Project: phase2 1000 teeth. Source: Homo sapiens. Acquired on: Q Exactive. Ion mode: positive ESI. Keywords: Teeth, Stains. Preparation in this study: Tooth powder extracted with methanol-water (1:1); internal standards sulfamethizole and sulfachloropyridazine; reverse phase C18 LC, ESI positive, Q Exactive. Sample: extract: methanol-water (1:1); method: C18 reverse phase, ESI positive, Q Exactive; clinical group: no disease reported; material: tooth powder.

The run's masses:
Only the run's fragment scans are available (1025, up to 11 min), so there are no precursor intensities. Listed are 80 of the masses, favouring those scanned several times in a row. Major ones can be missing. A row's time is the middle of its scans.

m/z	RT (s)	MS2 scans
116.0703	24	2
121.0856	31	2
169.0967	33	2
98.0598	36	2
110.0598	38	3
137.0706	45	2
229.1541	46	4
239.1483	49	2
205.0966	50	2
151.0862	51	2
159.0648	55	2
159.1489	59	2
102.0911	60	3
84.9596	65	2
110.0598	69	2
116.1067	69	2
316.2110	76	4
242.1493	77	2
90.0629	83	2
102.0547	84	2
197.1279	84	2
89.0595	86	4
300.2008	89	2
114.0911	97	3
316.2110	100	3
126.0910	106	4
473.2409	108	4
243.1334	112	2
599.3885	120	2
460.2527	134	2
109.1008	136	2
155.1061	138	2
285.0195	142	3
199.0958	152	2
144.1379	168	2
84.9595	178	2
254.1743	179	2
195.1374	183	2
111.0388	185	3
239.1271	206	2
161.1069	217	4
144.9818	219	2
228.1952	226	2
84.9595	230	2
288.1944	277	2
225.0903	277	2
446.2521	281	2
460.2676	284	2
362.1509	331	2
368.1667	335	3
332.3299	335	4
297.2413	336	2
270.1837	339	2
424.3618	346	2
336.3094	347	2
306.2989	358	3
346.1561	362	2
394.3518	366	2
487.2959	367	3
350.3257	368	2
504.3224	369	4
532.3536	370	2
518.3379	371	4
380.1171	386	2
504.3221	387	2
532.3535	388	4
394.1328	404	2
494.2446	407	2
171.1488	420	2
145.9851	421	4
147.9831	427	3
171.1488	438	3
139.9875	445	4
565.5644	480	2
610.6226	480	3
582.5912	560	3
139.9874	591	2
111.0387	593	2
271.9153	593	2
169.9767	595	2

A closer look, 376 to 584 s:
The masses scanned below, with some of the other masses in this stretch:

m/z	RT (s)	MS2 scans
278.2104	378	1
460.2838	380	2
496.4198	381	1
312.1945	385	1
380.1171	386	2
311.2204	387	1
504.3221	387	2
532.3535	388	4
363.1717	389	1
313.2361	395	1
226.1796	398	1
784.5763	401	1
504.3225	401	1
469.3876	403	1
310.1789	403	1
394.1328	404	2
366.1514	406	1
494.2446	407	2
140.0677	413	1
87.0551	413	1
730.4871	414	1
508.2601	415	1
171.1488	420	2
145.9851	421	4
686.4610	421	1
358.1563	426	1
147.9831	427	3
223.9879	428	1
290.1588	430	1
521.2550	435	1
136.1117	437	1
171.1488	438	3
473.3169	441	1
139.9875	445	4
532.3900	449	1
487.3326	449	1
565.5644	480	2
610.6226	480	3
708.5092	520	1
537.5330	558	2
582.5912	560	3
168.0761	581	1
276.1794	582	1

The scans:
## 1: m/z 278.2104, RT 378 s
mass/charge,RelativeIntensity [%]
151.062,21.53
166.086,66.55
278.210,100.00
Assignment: C17H27NO2, seen as [M+H]+. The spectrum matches 2-Ethylhexyl 4-(dimethylamino)benzoate, N(C)(C)c1ccc(C(=O)OCC(CC)CCCC)cc1 (MSI level 2). Alternative with the same formula: Terbucarb (CNC(=O)Oc1c(C(C)(C)C)cc(C)cc1C(C)(C)C).

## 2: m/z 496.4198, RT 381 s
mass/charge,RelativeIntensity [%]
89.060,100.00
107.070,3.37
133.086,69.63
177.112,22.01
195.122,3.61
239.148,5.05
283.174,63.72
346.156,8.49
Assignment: Likely formula C26H54O7 ([M+NH4]+, ion C26H58NO7+). (p = 0.92) Likely class: Organooxygen compounds.

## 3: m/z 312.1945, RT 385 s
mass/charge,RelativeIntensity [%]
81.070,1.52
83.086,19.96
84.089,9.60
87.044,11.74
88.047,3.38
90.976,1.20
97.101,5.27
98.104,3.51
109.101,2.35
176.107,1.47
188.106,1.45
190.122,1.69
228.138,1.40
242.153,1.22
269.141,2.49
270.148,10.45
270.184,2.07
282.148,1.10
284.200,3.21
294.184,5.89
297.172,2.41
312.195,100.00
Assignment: Likely formula C20H25NO2 ([M+H]+, ion C20H26NO2+). (p = 0.83).
Structure candidates for C20H25NO2 [M+H]+, most likely first: CC1=CC(=O)C(C(C)C)=CC1=Nc1cc(C(C)C)c(O)cc1C, p=10%; none of these, p=90%

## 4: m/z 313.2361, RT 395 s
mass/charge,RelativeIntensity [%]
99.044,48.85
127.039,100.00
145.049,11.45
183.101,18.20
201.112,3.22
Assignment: Likely formula C18H32O4 ([M+H]+, ion C18H33O4+). (p = 0.94) Likely class: Fatty Acyls.

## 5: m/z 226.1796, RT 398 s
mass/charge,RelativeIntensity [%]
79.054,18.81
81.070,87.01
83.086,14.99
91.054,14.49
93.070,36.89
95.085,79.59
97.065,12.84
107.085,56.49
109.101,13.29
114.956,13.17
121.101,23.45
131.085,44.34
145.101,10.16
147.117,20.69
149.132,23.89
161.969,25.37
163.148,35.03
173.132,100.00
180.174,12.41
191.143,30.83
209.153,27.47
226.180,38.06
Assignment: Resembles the [M+H-H2O]+ spectrum of Brassylic acid (O=C(O)CCCCCCCCCCCC(=O)O, m/z 227.1642); the precursor differs by +HN -O. (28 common, 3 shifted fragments) Ion formula C13H24NO2+. Probably O replaced by NH (such as acid to amide); the site is not known. The formula is firmer than the structure.

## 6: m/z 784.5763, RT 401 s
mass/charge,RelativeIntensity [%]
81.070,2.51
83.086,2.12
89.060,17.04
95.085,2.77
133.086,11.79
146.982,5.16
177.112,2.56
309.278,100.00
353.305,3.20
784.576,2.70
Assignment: Likely formula C40H78O13 ([M+NH4]+, ion C40H82NO13+). (p = 0.97).
Structure candidates for C40H78O13 [M+NH4]+, most likely first: CCCCCCCCC=CCCCCCCCC(=O)OCCOCCOCCOCCOCCOCCOCCOCCOCCOCCOCCO (in silico), p=20%; none of these, p=80%

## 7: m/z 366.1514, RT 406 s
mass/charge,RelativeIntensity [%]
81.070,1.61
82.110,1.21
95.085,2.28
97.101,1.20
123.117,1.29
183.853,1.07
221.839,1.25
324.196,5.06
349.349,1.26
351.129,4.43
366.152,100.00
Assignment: Fragments with one fitting formula: 123.117 C9H15+, 97.101 C7H13+, 95.085 C7H11+, 81.070 C6H9+.

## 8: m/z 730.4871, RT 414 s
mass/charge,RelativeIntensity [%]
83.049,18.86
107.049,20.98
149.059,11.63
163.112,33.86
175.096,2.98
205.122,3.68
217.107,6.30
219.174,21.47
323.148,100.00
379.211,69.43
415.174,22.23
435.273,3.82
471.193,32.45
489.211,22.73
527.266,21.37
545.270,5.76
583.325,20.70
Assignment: Likely formula C42H64O9 ([M+NH4]+, ion C42H68NO9+). (p = 0.91).
Structure candidates for C42H64O9 [M+NH4]+, most likely first: CCC(=O)OCC(CO)(COC(=O)CCc1cc(C(C)(C)C)c(O)c(C(C)(C)C)c1)COC(=O)CCc1cc(C(C)(C)C)c(O)c(C(C)(C)C)c1 (in silico), p=12%; CC(C)(C)c1cc(CCC(=O)OCC(CO)(COCC2CO2)COC(=O)CCc2cc(C(C)(C)C)c(O)c(C(C)(C)C)c2)cc(C(C)(C)C)c1O (in silico), p=8%; none of these, p=80%

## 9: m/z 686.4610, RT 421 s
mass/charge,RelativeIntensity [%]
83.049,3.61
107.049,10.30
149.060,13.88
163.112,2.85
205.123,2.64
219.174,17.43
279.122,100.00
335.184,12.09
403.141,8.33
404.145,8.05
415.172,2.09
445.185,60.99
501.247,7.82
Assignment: Likely formula C40H60O8 ([M+NH4]+, ion C40H64NO8+). (p = 0.96).
Structure candidates for C40H60O8 [M+NH4]+, most likely first: CC(C)(C)c1cc(CCC(=O)OCC2(COC(=O)CCc3cc(C(C)(C)C)c(O)c(C(C)(C)C)c3)COCOC2)cc(C(C)(C)C)c1O (in silico), p=19%; CC(COC=O)(COC(=O)CCc1cc(C(C)(C)C)c(O)c(C(C)(C)C)c1)COC(=O)CCc1cc(C(C)(C)C)c(O)c(C(C)(C)C)c1, p=5%; none of these, p=76%

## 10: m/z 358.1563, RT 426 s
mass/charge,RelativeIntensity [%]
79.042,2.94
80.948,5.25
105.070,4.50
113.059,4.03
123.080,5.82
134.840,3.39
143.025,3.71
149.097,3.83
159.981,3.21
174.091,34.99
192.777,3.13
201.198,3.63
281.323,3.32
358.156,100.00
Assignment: Fragments with one fitting formula: 123.080 C8H11O+, 105.070 C8H9+. Tentative formulas, best first: C21H25ClNO2+ 0.36.

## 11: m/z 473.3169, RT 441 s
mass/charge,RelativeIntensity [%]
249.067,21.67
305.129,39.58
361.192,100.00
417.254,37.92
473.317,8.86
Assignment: Likely formula C29H45O3P ([M+H]+, ion C29H46O3P+). (p = 0.92). Likely class: Benzene and substituted derivatives.
Structure candidates for C29H45O3P [M+H]+, most likely first: CC(C)(C)c1ccc(OP(C)(=O)Oc2ccc(C(C)(C)C)cc2C(C)(C)C)c(C(C)(C)C)c1, p=25%; bis(2,4-ditert-butylphenyl) methyl phosphite, COP(Oc1ccc(C(C)(C)C)cc1C(C)(C)C)Oc1ccc(C(C)(C)C)cc1C(C)(C)C, p=14%; Cc1cc(C(C)(C)C)c(OP(O)Oc2ccc(C(C)(C)C)cc2C(C)(C)C)c(C(C)(C)C)c1, p=11%; none of these, p=50%

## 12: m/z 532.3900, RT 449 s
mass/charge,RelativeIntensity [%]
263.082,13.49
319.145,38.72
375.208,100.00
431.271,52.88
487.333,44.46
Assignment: Ion formula C32H55NO3P+; adduct and structure open. (p = 0.98) Likely class: Benzene and substituted derivatives.

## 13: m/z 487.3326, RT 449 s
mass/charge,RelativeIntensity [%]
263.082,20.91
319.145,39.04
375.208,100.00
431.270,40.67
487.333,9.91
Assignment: Likely formula C30H47O3P ([M+H]+, ion C30H48O3P+). (p = 0.98). Likely class: Benzene and substituted derivatives.
Structure candidates for C30H47O3P [M+H]+, most likely first: CCP(=O)(Oc1ccc(C(C)(C)C)cc1C(C)(C)C)Oc1ccc(C(C)(C)C)cc1C(C)(C)C (in silico), p=8%; bis(2,4-ditert-butyl-6-methylphenyl) hydrogen phosphite, Cc1cc(C(C)(C)C)cc(C(C)(C)C)c1OP(O)Oc1c(C)cc(C(C)(C)C)cc1C(C)(C)C, p=6%; bis(2,4-ditert-butylphenyl) ethyl phosphite, CCOP(Oc1ccc(C(C)(C)C)cc1C(C)(C)C)Oc1ccc(C(C)(C)C)cc1C(C)(C)C, p=4%; bis(2,6-ditert-butyl-4-methylphenyl) hydrogen phosphite, Cc1cc(C(C)(C)C)c(OP(O)Oc2c(C(C)(C)C)cc(C)cc2C(C)(C)C)c(C(C)(C)C)c1, p=4%; none of these, p=78%

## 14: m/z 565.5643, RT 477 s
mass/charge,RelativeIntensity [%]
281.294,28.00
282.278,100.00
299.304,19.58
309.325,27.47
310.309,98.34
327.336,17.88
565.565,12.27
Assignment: Ion formula C36H73N2O2+; adduct and structure open. (p = 1.00) Likely class: Fatty Acyls.

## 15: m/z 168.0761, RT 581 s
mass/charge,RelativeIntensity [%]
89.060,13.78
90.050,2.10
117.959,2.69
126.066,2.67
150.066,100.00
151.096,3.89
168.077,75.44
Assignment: Ion formula C7H10N3O2+; adduct and structure open. (p = 1.00)

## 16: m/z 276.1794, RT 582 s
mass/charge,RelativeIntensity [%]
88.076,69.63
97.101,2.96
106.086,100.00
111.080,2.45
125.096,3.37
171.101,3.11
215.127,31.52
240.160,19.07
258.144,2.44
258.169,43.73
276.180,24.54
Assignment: Likely formula C13H25NO5 ([M+H]+, ion C13H26NO5+). (p = 1.00).
Structure candidates for C13H25NO5 [M+H]+, most likely first: O=C(O)CCCCCCCC(=O)OCCNCCO (in silico), p=19%; O=C(O)CCCCCCCC(=O)N(CCO)CCO (in silico), p=5%; none of these, p=76%

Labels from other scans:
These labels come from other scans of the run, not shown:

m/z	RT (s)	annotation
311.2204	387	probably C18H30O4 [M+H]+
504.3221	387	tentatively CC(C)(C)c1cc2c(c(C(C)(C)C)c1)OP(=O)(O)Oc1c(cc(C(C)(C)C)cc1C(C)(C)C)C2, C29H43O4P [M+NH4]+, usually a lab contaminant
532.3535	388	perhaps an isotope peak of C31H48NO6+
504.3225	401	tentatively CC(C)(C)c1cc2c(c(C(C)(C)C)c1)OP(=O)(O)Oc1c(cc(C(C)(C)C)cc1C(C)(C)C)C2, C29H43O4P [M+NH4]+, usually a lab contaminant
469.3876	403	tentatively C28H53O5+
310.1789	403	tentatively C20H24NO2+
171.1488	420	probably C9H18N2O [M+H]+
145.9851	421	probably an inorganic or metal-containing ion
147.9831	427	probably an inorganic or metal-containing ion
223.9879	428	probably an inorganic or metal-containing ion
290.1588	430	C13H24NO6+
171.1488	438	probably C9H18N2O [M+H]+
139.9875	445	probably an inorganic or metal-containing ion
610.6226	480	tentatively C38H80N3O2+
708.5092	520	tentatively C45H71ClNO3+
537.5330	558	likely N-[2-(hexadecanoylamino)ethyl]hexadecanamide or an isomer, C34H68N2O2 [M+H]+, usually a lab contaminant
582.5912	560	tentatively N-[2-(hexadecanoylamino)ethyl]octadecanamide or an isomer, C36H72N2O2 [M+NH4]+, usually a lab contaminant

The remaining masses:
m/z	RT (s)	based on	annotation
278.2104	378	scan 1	putatively 2-Ethylhexyl 4-(dimethylamino)benzoate or an isomer, C17H27NO2 [M+H]+
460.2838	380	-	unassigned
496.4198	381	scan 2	probably C26H54O7 [M+NH4]+
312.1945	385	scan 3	probably C20H25NO2 [M+H]+
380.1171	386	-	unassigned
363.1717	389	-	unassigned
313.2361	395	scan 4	probably C18H32O4 [M+H]+
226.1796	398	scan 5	C13H24NO2+
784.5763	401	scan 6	probably C40H78O13 [M+NH4]+
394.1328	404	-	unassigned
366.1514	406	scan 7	unassigned
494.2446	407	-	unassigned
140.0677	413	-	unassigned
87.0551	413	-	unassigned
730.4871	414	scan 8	probably C42H64O9 [M+NH4]+
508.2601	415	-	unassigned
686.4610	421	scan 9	probably C40H60O8 [M+NH4]+
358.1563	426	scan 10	unassigned
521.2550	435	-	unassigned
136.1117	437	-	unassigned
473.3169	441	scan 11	probably C29H45O3P [M+H]+
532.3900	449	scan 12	C32H55NO3P+
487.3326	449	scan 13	probably C30H47O3P [M+H]+
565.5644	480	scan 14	C36H73N2O2+
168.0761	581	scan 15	C7H10N3O2+
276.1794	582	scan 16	probably C13H25NO5 [M+H]+